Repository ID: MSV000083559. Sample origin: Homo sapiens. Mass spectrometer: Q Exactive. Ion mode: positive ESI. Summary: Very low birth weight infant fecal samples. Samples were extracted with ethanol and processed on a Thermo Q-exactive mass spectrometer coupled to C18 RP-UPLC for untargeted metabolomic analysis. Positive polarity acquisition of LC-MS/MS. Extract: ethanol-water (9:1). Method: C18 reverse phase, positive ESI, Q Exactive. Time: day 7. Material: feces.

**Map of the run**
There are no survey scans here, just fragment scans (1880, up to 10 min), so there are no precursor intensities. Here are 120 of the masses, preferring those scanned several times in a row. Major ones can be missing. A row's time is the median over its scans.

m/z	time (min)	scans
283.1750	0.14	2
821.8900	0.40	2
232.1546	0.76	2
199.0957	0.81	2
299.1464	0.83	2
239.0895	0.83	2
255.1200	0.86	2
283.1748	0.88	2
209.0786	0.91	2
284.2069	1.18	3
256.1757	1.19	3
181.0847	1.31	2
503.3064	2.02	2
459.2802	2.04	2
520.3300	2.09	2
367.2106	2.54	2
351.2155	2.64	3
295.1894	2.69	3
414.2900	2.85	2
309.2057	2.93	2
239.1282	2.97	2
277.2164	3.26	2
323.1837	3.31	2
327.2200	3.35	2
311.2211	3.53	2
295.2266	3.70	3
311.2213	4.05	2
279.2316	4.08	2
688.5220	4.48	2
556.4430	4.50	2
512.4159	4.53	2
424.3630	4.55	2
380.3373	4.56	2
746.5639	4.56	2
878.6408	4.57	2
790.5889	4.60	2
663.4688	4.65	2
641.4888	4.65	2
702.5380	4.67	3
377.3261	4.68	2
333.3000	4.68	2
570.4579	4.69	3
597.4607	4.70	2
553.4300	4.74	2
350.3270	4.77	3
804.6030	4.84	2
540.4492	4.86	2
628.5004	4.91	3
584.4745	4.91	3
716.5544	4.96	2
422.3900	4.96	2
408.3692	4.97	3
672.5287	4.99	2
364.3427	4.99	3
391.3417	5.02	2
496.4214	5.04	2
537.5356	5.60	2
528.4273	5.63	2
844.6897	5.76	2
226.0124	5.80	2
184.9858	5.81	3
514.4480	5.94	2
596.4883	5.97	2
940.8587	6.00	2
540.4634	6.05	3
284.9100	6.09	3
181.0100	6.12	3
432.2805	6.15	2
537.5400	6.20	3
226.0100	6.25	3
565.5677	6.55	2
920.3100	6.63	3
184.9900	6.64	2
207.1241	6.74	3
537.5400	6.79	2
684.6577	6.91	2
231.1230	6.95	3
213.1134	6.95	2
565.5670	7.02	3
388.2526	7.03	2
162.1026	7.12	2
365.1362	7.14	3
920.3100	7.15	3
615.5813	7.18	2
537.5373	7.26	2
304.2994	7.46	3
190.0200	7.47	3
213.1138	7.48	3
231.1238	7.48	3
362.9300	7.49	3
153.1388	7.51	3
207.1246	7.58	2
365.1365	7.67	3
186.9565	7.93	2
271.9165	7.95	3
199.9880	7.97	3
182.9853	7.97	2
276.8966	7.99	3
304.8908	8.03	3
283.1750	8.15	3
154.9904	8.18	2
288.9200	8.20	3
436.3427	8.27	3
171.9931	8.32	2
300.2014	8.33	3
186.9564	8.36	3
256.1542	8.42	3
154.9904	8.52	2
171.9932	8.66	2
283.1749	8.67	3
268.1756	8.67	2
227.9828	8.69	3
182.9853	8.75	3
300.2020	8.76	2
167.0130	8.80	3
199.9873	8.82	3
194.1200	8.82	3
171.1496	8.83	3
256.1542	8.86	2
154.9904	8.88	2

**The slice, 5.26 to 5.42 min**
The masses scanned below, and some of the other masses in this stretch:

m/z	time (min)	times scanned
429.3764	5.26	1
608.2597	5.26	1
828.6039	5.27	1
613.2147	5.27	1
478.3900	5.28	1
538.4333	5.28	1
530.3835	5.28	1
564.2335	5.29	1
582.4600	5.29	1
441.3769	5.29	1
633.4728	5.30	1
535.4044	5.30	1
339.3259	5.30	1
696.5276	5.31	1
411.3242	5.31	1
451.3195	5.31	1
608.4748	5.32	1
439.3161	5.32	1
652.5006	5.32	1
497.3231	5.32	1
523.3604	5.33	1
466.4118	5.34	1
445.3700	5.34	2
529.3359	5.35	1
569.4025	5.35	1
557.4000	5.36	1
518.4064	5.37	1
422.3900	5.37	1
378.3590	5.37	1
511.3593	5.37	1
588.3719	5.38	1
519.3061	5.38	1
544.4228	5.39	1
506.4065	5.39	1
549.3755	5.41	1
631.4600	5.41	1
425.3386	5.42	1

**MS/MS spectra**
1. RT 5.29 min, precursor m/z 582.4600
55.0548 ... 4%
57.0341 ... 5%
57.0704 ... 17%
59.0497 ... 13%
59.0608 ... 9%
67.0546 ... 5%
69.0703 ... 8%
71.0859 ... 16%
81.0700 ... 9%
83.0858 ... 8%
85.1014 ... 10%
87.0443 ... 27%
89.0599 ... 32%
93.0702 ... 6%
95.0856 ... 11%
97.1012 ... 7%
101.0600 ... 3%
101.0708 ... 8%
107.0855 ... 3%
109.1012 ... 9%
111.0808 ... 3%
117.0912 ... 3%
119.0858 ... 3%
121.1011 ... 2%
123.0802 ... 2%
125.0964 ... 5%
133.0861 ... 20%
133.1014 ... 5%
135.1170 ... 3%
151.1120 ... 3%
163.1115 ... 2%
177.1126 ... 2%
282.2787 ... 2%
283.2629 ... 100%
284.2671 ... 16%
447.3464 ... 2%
[M+NH4]+ of C30H60O9; a weak lead is CCCCCCCCCCCCCCCC(=O)OCCOCCOCCOCCOCCOCCOCCO or something close to it.
Peak assignments: 283.2629: C18H35O2+ | 133.1014: C10H13+ | 133.0861: C6H13O3+ | 125.0964: C8H13O+ | 109.1012: C8H13+ | 97.1012: C7H13+ | 95.0856: C7H11+ | 93.0702: C7H9+ | 89.0599: C4H9O2+ | 87.0443: C4H7O2+ | 85.1014: C6H13+ | 83.0858: C6H11+ | 81.0700: C6H9+ | 71.0859: C5H11+ | 69.0703: C5H9+ | 67.0546: C5H7+ | 59.0497: C3H7O+ | 57.0704: C4H9+ | 57.0341: C3H5O+ | 55.0548: C4H7+

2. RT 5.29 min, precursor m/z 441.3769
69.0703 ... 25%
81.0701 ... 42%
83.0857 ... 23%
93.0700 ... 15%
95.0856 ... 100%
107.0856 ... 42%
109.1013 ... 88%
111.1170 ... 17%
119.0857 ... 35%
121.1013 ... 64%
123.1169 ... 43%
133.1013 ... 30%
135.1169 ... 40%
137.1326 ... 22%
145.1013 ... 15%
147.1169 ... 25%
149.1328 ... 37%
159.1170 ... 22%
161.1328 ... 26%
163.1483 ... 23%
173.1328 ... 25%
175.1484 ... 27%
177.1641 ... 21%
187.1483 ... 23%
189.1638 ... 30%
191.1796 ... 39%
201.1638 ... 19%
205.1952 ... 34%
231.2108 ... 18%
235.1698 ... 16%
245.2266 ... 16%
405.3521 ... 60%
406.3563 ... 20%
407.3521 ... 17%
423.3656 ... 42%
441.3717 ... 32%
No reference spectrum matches. Formula: undetermined. Mass differences fit H2O to 423.3656. Low-mass fragments fit 173.1328 C13H17+, 163.1483 C12H19+, 161.1328 C12H17+, 159.1170 C12H15+, 149.1328 C11H17+, 147.1169 C11H15+, 145.1013 C11H13+, 137.1326 C10H17+, 135.1169 C10H15+, 133.1013 C10H13+, 123.1169 C9H15+, 121.1013 C9H13+, 119.0857 C9H11+, 111.1170 C8H15+, 109.1013 C8H13+, 107.0856 C8H11+, 95.0856 C7H11+, 93.0700 C7H9+, 83.0857 C6H11+, 81.0701 C6H9+, 69.0703 C5H9+.

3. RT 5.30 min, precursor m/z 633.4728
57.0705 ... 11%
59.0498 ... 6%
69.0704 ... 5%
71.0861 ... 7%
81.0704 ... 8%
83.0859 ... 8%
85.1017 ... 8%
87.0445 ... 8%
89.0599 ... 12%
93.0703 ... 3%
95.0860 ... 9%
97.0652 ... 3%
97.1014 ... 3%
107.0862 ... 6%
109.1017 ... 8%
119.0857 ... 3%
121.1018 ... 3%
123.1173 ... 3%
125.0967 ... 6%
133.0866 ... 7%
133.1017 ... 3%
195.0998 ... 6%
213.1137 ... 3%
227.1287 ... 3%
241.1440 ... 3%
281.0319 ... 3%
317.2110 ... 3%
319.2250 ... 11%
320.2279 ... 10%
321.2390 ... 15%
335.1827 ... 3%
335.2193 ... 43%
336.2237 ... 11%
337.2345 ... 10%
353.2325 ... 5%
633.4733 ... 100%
C36H66NaO7+; most likely C36H66O7 as [M+Na]+. No structure assigned.
Peak assignments: 633.4733: C36H66NaO7+ (precursor) | 337.2345: C18H34NaO4+ | 335.2193: C18H32NaO4+ | 335.1827: C17H28NaO5+ | 321.2390: C18H34NaO3+ | 319.2250: C18H32NaO3+ | 241.1440: C13H21O4+ | 227.1287: C12H19O4+ | 213.1137: C11H17O4+ | 195.0998: C9H16NaO3+ | 133.1017: C10H13+ | 125.0967: C8H13O+ | 123.1173: C9H15+ | 121.1018: C9H13+ | 119.0857: C9H11+ | 109.1017: C8H13+ | 107.0862: C8H11+ | 97.1014: C7H13+ | 97.0652: C6H9O+ | 95.0860: C7H11+ | 93.0703: C7H9+ | 87.0445: C4H7O2+ | 85.1017: C6H13+ | 83.0859: C6H11+ | 81.0704: C6H9+ | 71.0861: C5H11+ | 69.0704: C5H9+ | 59.0498: C3H7O+ | 57.0705: C4H9+

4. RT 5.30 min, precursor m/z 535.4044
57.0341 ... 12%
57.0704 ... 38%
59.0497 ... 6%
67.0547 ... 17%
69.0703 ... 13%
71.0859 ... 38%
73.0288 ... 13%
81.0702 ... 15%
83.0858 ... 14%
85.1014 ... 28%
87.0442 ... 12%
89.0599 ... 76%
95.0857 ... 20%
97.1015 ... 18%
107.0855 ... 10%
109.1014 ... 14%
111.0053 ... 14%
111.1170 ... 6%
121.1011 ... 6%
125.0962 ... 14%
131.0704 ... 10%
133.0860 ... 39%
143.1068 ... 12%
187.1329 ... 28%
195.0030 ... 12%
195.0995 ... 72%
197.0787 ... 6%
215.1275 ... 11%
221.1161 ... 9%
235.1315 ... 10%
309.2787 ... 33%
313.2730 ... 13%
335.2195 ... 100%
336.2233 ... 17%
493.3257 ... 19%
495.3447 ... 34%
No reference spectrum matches. Formula: undetermined. Low-mass fragments fit 121.1011 C9H13+, 111.1170 C8H15+, 109.1014 C8H13+, 107.0855 C8H11+, 97.1015 C7H13+, 95.0857 C7H11+, 89.0599 C4H9O2+, 87.0442 C4H7O2+, 85.1014 C6H13+, 83.0858 C6H11+, 81.0702 C6H9+, 73.0288 C3H5O2+, 71.0859 C5H11+, 69.0703 C5H9+, 67.0547 C5H7+, 59.0497 C3H7O+, 57.0704 C4H9+, 57.0341 C3H5O+. Commonly read as 89.0599 (polyethylene glycol unit), though other structures fit.

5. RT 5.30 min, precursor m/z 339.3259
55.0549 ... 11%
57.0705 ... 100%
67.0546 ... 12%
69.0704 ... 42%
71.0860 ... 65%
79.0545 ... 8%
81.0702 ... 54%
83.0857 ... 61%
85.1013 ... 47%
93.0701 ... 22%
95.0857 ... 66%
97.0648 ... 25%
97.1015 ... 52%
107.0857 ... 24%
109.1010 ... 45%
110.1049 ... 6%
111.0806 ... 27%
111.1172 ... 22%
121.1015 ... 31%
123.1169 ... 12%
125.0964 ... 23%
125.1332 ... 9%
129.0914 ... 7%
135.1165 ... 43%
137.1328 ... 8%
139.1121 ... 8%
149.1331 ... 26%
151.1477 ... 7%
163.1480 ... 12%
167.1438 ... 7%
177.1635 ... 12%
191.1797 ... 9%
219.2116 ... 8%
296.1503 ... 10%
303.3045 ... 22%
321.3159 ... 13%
C22H43O2+; most likely C22H44O3 as [M+H-H2O]+. No structure assigned.
Peak assignments: 321.3159: C22H41O+ (H2O lost) | 303.3045: C22H39+ (2 H2O lost) | 177.1635: C13H21+ | 167.1438: C11H19O+ | 163.1480: C12H19+ | 151.1477: C11H19+ | 149.1331: C11H17+ | 139.1121: C9H15O+ | 137.1328: C10H17+ | 135.1165: C10H15+ | 129.0914: C7H13O2+ | 125.1332: C9H17+ | 125.0964: C8H13O+ | 123.1169: C9H15+ | 121.1015: C9H13+ | 111.1172: C8H15+ | 111.0806: C7H11O+ | 109.1010: C8H13+ | 107.0857: C8H11+ | 97.1015: C7H13+ | 97.0648: C6H9O+ | 95.0857: C7H11+ | 93.0701: C7H9+ | 85.1013: C6H13+ | 83.0857: C6H11+ | 81.0702: C6H9+ | 79.0545: C6H7+ | 71.0860: C5H11+ | 69.0704: C5H9+ | 67.0546: C5H7+ | 57.0705: C4H9+ | 55.0549: C4H7+

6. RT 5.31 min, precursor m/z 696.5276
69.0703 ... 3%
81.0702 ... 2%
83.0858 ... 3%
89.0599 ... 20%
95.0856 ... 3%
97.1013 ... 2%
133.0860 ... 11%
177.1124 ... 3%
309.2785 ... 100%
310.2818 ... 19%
[M+NH4]+ of C36H70O11; a weak lead is CCCCCCCCC=CCCCCCCCC(=O)OCCOCCOCCOCCOCCOCCOCCOCCOCCO or something close to it.
Peak assignments: 309.2785: C20H37O2+ | 133.0860: C6H13O3+ | 89.0599: C4H9O2+

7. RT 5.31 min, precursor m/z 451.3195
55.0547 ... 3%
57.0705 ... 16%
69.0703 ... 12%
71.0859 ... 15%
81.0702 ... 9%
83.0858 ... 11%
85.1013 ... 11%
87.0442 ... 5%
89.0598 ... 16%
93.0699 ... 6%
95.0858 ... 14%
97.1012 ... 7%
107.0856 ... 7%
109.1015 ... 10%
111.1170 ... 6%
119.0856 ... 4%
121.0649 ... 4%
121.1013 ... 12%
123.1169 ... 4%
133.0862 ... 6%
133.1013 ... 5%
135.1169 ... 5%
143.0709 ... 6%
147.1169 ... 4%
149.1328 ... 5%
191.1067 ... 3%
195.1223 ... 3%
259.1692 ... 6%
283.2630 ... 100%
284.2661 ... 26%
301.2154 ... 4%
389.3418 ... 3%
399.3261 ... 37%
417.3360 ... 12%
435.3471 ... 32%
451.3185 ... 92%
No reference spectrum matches. Formula: undetermined. Low-mass fragments fit 143.0709 C7H11O3+, 133.1013 C10H13+, 121.1013 C9H13+, 111.1170 C8H15+, 109.1015 C8H13+, 107.0856 C8H11+, 97.1012 C7H13+, 95.0858 C7H11+, 93.0699 C7H9+, 89.0598 C4H9O2+, 85.1013 C6H13+, 83.0858 C6H11+, 81.0702 C6H9+, 71.0859 C5H11+, 69.0703 C5H9+, 57.0705 C4H9+. Commonly read as 89.0598 (polyethylene glycol unit), though other structures fit.

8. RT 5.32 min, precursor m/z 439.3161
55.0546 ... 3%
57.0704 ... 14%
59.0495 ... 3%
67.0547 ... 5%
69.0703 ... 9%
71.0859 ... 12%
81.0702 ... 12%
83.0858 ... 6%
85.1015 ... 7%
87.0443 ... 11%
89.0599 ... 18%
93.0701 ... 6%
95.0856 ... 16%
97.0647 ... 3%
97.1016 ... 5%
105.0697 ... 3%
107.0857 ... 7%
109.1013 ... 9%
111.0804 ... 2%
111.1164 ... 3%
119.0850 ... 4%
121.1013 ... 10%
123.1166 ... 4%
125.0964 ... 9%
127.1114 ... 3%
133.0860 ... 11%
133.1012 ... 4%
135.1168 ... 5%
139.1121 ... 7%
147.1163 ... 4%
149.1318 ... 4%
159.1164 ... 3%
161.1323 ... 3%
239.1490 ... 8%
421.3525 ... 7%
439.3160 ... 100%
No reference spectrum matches. Formula candidates: C24H43N2O5+, score 0.51. If C24H43N2O5+: peaks explained: 161.1323 C12H17+, 159.1164 C12H15+, 149.1318 C11H17+, 147.1163 C11H15+, 139.1121 C9H15O+, 135.1168 C10H15+, 133.1012 C10H13+, 127.1114 C8H15O+, 125.0964 C8H13O+, 123.1166 C9H15+, 121.1013 C9H13+, 119.0850 C9H11+, 111.1164 C8H15+, 111.0804 C7H11O+, 109.1013 C8H13+, 107.0857 C8H11+, 105.0697 C8H9+, 97.1016 C7H13+, 97.0647 C6H9O+, 95.0856 C7H11+, 93.0701 C7H9+, 87.0443 C4H7O2+, 85.1015 C6H13+, 83.0858 C6H11+, 81.0702 C6H9+, 71.0859 C5H11+, 69.0703 C5H9+, 67.0547 C5H7+, 59.0495 C3H7O+, 57.0704 C4H9+, 55.0546 C4H7+.

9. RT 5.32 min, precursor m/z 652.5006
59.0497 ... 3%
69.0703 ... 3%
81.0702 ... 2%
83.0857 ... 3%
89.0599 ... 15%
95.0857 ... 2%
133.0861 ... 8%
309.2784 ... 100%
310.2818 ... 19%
[M+NH4]+ of C34H66O10; a weak lead is CCCCCCCCC=CCCCCCCCC(=O)OCCOCCOCCOCCOCCOCCOCCOCCO or something close to it. Class: Fatty Acyls.
Peak assignments: 309.2784: C20H37O2+

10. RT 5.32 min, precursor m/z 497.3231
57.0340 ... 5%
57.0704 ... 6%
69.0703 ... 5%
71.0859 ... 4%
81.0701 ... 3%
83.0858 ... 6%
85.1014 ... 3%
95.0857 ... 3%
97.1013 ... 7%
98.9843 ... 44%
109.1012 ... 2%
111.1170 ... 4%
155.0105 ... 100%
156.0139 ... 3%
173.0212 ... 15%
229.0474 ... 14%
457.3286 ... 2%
[M+H]+ of LPG O-18:1, C24H49O8P.
Peak assignments: 229.0474: C6H14O7P+ | 173.0212: C3H10O6P+ | 155.0105: C3H8O5P+ | 98.9843: H4O4P+ | 97.1013: C7H13+ | 83.0858: C6H11+ | 71.0859: C5H11+ | 69.0703: C5H9+ | 57.0704: C4H9+ | 57.0340: C3H5O+

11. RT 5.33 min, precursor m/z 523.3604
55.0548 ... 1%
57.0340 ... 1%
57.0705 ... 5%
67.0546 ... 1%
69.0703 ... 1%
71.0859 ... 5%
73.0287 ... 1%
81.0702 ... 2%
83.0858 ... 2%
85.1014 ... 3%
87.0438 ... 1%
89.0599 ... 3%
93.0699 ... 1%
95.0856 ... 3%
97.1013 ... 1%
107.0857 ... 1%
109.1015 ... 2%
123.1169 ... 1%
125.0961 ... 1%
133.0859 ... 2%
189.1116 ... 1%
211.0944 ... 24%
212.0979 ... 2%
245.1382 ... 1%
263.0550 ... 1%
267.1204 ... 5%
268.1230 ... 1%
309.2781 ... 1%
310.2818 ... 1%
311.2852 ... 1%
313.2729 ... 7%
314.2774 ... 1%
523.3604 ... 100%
Tentative composition C28H52NaO7+.
Peak assignments: 523.3604: C28H52NaO7+ (precursor) | 313.2729: C19H37O3+ | 267.1204: C12H20NaO5+ | 211.0944: C9H16NaO4+ | 125.0961: C8H13O+ | 123.1169: C9H15+ | 109.1015: C8H13+ | 97.1013: C7H13+ | 95.0856: C7H11+ | 85.1014: C6H13+ | 83.0858: C6H11+ | 81.0702: C6H9+ | 71.0859: C5H11+ | 69.0703: C5H9+ | 57.0705: C4H9+ | 57.0340: C3H5O+

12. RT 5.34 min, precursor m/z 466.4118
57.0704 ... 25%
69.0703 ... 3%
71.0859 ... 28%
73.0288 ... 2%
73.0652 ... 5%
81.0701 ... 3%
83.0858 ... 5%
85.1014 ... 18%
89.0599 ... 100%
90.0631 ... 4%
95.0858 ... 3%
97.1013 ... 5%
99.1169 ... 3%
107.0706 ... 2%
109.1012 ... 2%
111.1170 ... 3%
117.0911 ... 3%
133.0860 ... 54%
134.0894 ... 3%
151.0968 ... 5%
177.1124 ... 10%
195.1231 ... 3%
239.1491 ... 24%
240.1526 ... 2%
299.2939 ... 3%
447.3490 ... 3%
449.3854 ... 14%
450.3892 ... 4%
[M+NH4]+ of C25H52O6; a weak lead is CCCCCCCCCCCCCCCOCCOCCOCCOCCOCCO or something close to it. Class: Organooxygen compounds.
Peak assignments: 449.3854: C25H53O6+ (NH3 lost) | 239.1491: C10H23O6+ | 151.0968: C6H15O4+ | 97.1013: C7H13+ | 85.1014: C6H13+ | 83.0858: C6H11+ | 73.0652: C4H9O+ | 71.0859: C5H11+ | 57.0704: C4H9+

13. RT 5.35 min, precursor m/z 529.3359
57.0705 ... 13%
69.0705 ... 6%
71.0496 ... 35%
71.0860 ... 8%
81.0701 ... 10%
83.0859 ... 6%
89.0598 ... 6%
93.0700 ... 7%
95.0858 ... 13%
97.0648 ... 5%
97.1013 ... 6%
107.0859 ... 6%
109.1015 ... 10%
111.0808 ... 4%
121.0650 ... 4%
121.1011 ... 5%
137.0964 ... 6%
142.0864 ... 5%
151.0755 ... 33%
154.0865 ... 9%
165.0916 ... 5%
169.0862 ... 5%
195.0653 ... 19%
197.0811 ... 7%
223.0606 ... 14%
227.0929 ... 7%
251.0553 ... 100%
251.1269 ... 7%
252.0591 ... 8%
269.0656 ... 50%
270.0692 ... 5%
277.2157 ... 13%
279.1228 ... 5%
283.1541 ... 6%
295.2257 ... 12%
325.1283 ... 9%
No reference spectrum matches. Formula candidates: C26H50NaO9+, score 0.10. Low-mass fragments fit 109.1015 C8H13+, 107.0859 C8H11+, 97.1013 C7H13+, 95.0858 C7H11+, 93.0700 C7H9+, 89.0598 C4H9O2+, 83.0859 C6H11+, 81.0701 C6H9+, 71.0860 C5H11+, 71.0496 C4H7O+, 69.0705 C5H9+, 57.0705 C4H9+.

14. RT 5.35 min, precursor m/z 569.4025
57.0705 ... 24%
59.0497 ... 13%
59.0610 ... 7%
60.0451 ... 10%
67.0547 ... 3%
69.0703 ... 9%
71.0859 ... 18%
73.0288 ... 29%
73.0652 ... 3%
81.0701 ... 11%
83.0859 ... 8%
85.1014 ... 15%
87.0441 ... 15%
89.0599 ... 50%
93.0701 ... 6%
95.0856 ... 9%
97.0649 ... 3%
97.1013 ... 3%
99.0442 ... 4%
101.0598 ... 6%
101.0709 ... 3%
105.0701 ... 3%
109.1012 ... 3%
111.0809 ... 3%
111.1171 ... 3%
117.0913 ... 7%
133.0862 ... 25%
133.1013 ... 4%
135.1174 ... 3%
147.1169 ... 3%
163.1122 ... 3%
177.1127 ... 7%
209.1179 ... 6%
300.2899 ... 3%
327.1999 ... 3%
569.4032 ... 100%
C30H58NaO8+; most likely C30H58O8 as [M+Na]+. No structure assigned. This ion alone may not settle the call.
Peak assignments: 569.4032: C30H58NaO8+ (precursor) | 327.1999: C14H31O8+ | 209.1179: C12H17O3+ | 163.1122: C11H15O+ | 147.1169: C11H15+ | 135.1174: C10H15+ | 133.1013: C10H13+ | 117.0913: C6H13O2+ | 111.1171: C8H15+ | 111.0809: C7H11O+ | 109.1012: C8H13+ | 105.0701: C8H9+ | 101.0598: C5H9O2+ | 99.0442: C5H7O2+ | 97.1013: C7H13+ | 97.0649: C6H9O+ | 95.0856: C7H11+ | 93.0701: C7H9+ | 87.0441: C4H7O2+ | 85.1014: C6H13+ | 83.0859: C6H11+ | 81.0701: C6H9+ | 73.0652: C4H9O+ | 73.0288: C3H5O2+ | 71.0859: C5H11+ | 69.0703: C5H9+ | 67.0547: C5H7+ | 59.0497: C3H7O+ | 57.0705: C4H9+

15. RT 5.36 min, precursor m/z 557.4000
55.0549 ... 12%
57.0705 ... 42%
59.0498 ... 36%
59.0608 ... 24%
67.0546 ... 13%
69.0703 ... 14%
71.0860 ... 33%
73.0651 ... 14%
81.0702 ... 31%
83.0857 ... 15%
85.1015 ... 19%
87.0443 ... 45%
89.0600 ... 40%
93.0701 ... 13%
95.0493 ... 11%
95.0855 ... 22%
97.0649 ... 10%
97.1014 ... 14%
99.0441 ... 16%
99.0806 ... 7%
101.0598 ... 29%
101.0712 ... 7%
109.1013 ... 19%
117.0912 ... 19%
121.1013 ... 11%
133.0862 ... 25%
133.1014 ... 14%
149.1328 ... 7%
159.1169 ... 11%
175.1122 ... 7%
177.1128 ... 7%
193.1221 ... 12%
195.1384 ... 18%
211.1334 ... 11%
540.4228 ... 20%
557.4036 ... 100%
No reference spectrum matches. Formula: undetermined. Low-mass fragments fit 159.1169 C12H15+, 149.1328 C11H17+, 133.1014 C10H13+, 121.1013 C9H13+, 109.1013 C8H13+, 101.0712 C4H9N2O+, 97.1014 C7H13+, 95.0855 C7H11+, 93.0701 C7H9+, 89.0600 C4H9O2+, 87.0443 C4H7O2+, 85.1015 C6H13+, 83.0857 C6H11+, 81.0702 C6H9+, 71.0860 C5H11+, 69.0703 C5H9+, 67.0546 C5H7+, 59.0608 C2H7N2+, 59.0498 C3H7O+, 57.0705 C4H9+, 55.0549 C4H7+. Commonly read as 89.0600 (polyethylene glycol unit), though other structures fit.

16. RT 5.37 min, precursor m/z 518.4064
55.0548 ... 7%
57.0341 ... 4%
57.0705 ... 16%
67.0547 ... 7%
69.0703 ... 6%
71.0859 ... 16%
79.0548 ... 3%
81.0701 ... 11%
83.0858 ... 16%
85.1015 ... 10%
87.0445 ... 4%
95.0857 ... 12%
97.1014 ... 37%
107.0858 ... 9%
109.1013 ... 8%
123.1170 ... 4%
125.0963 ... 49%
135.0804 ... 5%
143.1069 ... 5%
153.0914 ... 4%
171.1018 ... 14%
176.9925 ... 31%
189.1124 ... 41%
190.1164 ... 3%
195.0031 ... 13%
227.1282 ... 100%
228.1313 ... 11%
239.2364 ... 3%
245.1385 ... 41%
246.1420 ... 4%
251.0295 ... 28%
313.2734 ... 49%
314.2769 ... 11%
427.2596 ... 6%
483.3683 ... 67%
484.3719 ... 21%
Tentative composition C28H56NO7+.
Peak assignments: 483.3683: C28H51O6+ (H2O + NH3 lost) | 313.2734: C19H37O3+ | 245.1385: C12H21O5+ | 227.1282: C12H19O4+ | 189.1124: C9H17O4+ | 171.1018: C9H15O3+ | 143.1069: C8H15O2+ | 135.0804: C9H11O+ | 125.0963: C8H13O+ | 123.1170: C9H15+ | 109.1013: C8H13+ | 107.0858: C8H11+ | 97.1014: C7H13+ | 95.0857: C7H11+ | 85.1015: C6H13+ | 83.0858: C6H11+ | 81.0701: C6H9+ | 71.0859: C5H11+ | 69.0703: C5H9+ | 67.0547: C5H7+ | 57.0705: C4H9+ | 55.0548: C4H7+

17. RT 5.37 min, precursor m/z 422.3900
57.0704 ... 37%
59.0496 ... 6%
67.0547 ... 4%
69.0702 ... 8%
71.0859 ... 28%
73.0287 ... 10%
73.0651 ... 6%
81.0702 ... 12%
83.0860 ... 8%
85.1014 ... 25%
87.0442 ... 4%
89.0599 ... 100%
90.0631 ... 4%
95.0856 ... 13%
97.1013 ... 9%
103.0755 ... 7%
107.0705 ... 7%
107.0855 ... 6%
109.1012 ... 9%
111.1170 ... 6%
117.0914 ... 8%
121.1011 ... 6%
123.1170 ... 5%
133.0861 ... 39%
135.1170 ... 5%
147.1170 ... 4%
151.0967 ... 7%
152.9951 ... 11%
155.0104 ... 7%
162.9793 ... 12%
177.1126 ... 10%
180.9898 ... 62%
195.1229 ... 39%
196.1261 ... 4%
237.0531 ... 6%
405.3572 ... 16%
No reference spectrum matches. Formula: undetermined. Low-mass fragments fit 123.1170 C9H15+, 121.1011 C9H13+, 111.1170 C8H15+, 109.1012 C8H13+, 107.0855 C8H11+, 107.0705 C4H11O3+, 97.1013 C7H13+, 95.0856 C7H11+, 89.0599 C4H9O2+, 85.1014 C6H13+, 83.0860 C6H11+, 81.0702 C6H9+, 73.0287 C3H5O2+, 71.0859 C5H11+, 69.0702 C5H9+, 59.0496 C3H7O+, 57.0704 C4H9+. Commonly read as 89.0599 (polyethylene glycol unit), though other structures fit.

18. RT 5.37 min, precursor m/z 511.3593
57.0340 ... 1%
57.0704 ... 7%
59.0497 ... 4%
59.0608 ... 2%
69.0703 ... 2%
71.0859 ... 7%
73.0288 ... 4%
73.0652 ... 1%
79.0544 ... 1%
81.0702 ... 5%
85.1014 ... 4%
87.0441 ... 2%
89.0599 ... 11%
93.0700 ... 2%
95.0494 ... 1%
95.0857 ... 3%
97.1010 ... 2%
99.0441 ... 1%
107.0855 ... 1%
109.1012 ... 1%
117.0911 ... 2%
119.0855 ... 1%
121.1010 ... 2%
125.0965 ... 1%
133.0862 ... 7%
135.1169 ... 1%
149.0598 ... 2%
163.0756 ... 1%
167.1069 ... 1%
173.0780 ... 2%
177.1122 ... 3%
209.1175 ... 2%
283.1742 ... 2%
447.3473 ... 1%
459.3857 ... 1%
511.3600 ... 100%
C27H52NaO7+; most likely C27H52O7 as [M+Na]+. No structure assigned. This ion alone may not settle the call.
Peak assignments: 511.3600: C27H52NaO7+ (precursor) | 447.3473: C26H48NaO4+ (CH2O2 + H2O lost) | 283.1742: C12H27O7+ | 209.1175: C12H17O3+ | 173.0780: C6H14NaO4+ | 167.1069: C10H15O2+ | 163.0756: C10H11O2+ | 149.0598: C9H9O2+ | 135.1169: C10H15+ | 125.0965: C8H13O+ | 121.1010: C9H13+ | 119.0855: C9H11+ | 117.0911: C6H13O2+ | 109.1012: C8H13+ | 107.0855: C8H11+ | 99.0441: C5H7O2+ | 97.1010: C7H13+ | 95.0857: C7H11+ | 95.0494: C6H7O+ | 93.0700: C7H9+ | 87.0441: C4H7O2+ | 85.1014: C6H13+ | 81.0702: C6H9+ | 79.0544: C6H7+ | 73.0652: C4H9O+ | 73.0288: C3H5O2+ | 71.0859: C5H11+ | 69.0703: C5H9+ | 59.0497: C3H7O+ | 57.0704: C4H9+ | 57.0340: C3H5O+

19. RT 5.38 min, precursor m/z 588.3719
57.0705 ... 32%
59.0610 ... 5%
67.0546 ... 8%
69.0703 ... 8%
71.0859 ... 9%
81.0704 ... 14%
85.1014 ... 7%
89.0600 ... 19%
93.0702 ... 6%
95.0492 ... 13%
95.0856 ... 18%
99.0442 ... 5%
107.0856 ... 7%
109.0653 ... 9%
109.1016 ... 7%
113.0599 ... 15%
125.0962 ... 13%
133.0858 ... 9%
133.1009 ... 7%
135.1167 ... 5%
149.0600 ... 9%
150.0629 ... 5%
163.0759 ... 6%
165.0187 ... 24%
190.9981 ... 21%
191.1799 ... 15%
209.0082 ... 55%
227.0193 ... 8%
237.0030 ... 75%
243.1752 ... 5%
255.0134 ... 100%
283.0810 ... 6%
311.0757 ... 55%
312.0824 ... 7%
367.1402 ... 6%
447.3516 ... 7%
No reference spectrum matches. Formula: undetermined. Low-mass fragments fit 133.1009 C10H13+, 109.1016 C8H13+, 109.0653 C7H9O+, 107.0856 C8H11+, 95.0856 C7H11+, 93.0702 C7H9+, 89.0600 C4H9O2+, 85.1014 C6H13+, 81.0704 C6H9+, 71.0859 C5H11+, 69.0703 C5H9+, 67.0546 C5H7+, 59.0610 C2H7N2+, 57.0705 C4H9+. Commonly read as 89.0600 (polyethylene glycol unit), though other structures fit.

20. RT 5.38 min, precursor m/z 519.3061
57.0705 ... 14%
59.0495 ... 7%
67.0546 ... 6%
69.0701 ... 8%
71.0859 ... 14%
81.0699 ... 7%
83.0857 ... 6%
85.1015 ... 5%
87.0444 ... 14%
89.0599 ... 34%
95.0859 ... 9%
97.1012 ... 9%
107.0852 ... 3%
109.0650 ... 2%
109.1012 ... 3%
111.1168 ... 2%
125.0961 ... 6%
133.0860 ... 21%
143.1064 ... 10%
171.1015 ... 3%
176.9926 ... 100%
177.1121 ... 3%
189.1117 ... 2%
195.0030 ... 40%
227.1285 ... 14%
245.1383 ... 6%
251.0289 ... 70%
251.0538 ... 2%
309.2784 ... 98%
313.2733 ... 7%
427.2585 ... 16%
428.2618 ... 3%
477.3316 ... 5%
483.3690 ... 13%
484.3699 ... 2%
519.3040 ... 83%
Elutes with scan 10, and together they fit one molecule, C24H49O8P, as [M+H]+ there and [M+Na]+ here. A weak lead: LPG O-18:1, C24H49O8P, [M+Na]+. This ion alone may not settle the call.
Peak assignments: 519.3040: C24H49NaO8P+ (precursor) | 427.2585: C21H41NaO5P+ (C3H8O3 lost) | 313.2733: C19H37O3+ | 251.0289: C6H13NaO7P+ | 245.1383: C12H21O5+ | 227.1285: C12H19O4+ | 195.0030: C3H9NaO6P+ | 176.9926: C3H7NaO5P+ | 143.1064: C8H15O2+ | 133.0860: C6H13O3+ | 125.0961: C8H13O+ | 97.1012: C7H13+ | 95.0859: C7H11+ | 89.0599: C4H9O2+ | 87.0444: C4H7O2+ | 85.1015: C6H13+ | 83.0857: C6H11+ | 81.0699: C6H9+ | 71.0859: C5H11+ | 69.0701: C5H9+ | 67.0546: C5H7+ | 59.0495: C3H7O+ | 57.0705: C4H9+

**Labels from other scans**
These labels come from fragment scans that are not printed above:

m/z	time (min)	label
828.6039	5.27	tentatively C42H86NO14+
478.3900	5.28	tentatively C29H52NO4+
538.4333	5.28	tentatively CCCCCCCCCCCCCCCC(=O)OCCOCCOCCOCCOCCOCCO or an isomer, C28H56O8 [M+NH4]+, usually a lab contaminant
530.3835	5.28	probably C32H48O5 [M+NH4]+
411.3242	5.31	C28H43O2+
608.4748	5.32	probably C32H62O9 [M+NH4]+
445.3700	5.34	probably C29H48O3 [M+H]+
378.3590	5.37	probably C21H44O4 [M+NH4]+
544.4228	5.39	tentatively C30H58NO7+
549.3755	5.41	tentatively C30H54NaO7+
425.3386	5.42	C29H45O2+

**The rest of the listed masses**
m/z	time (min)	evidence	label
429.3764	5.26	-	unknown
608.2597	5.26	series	likely an ethoxylated polymer, in a series with steps of C2H4O
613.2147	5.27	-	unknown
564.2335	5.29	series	likely an ethoxylated polymer, in a series with steps of C2H4O
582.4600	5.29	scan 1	tentatively CCCCCCCCCCCCCCCC(=O)OCCOCCOCCOCCOCCOCCOCCO or an isomer, C30H60O9 [M+NH4]+, usually a lab contaminant
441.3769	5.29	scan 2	unknown
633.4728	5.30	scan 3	probably C36H66O7 [M+Na]+
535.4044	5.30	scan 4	unknown
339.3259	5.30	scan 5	probably C22H44O3 [M+H-H2O]+
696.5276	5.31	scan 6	tentatively CCCCCCCCC=CCCCCCCCC(=O)OCCOCCOCCOCCOCCOCCOCCOCCOCCO or an isomer, C36H70O11 [M+NH4]+, usually a lab contaminant
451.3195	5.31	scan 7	unknown
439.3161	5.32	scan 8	unknown
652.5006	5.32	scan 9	tentatively CCCCCCCCC=CCCCCCCCC(=O)OCCOCCOCCOCCOCCOCCOCCOCCO or an isomer, C34H66O10 [M+NH4]+, usually a lab contaminant
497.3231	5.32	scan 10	LPG O-18:1, C24H49O8P [M+H]+
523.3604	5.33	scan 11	tentatively C28H52NaO7+
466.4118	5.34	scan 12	tentatively CCCCCCCCCCCCCCCOCCOCCOCCOCCOCCO or an isomer, C25H52O6 [M+NH4]+, usually a lab contaminant
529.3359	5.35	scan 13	unknown
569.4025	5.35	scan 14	probably C30H58O8 [M+Na]+
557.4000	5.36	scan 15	unknown
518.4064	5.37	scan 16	tentatively C28H56NO7+
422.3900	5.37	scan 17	unknown
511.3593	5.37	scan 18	probably C27H52O7 [M+Na]+
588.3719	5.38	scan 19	unknown
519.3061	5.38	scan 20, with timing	probably [M+Na]+ of the molecule that gives 497.3231 (LPG O-18:1)
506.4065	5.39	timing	probably [M+NH4]+ of the molecule that gives 511.3593 (C27H52O7)
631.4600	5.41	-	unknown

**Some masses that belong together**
- At 5.32 min, 2 masses probably come from one molecule, LPG O-18:1 (C24H49O8P): 497.3231 [M+H]+ and 519.3061 [M+Na]+.
- At 5.37 min, 2 masses probably come from one molecule, C27H52O7: 511.3593 [M+Na]+ and 506.4065 [M+NH4]+.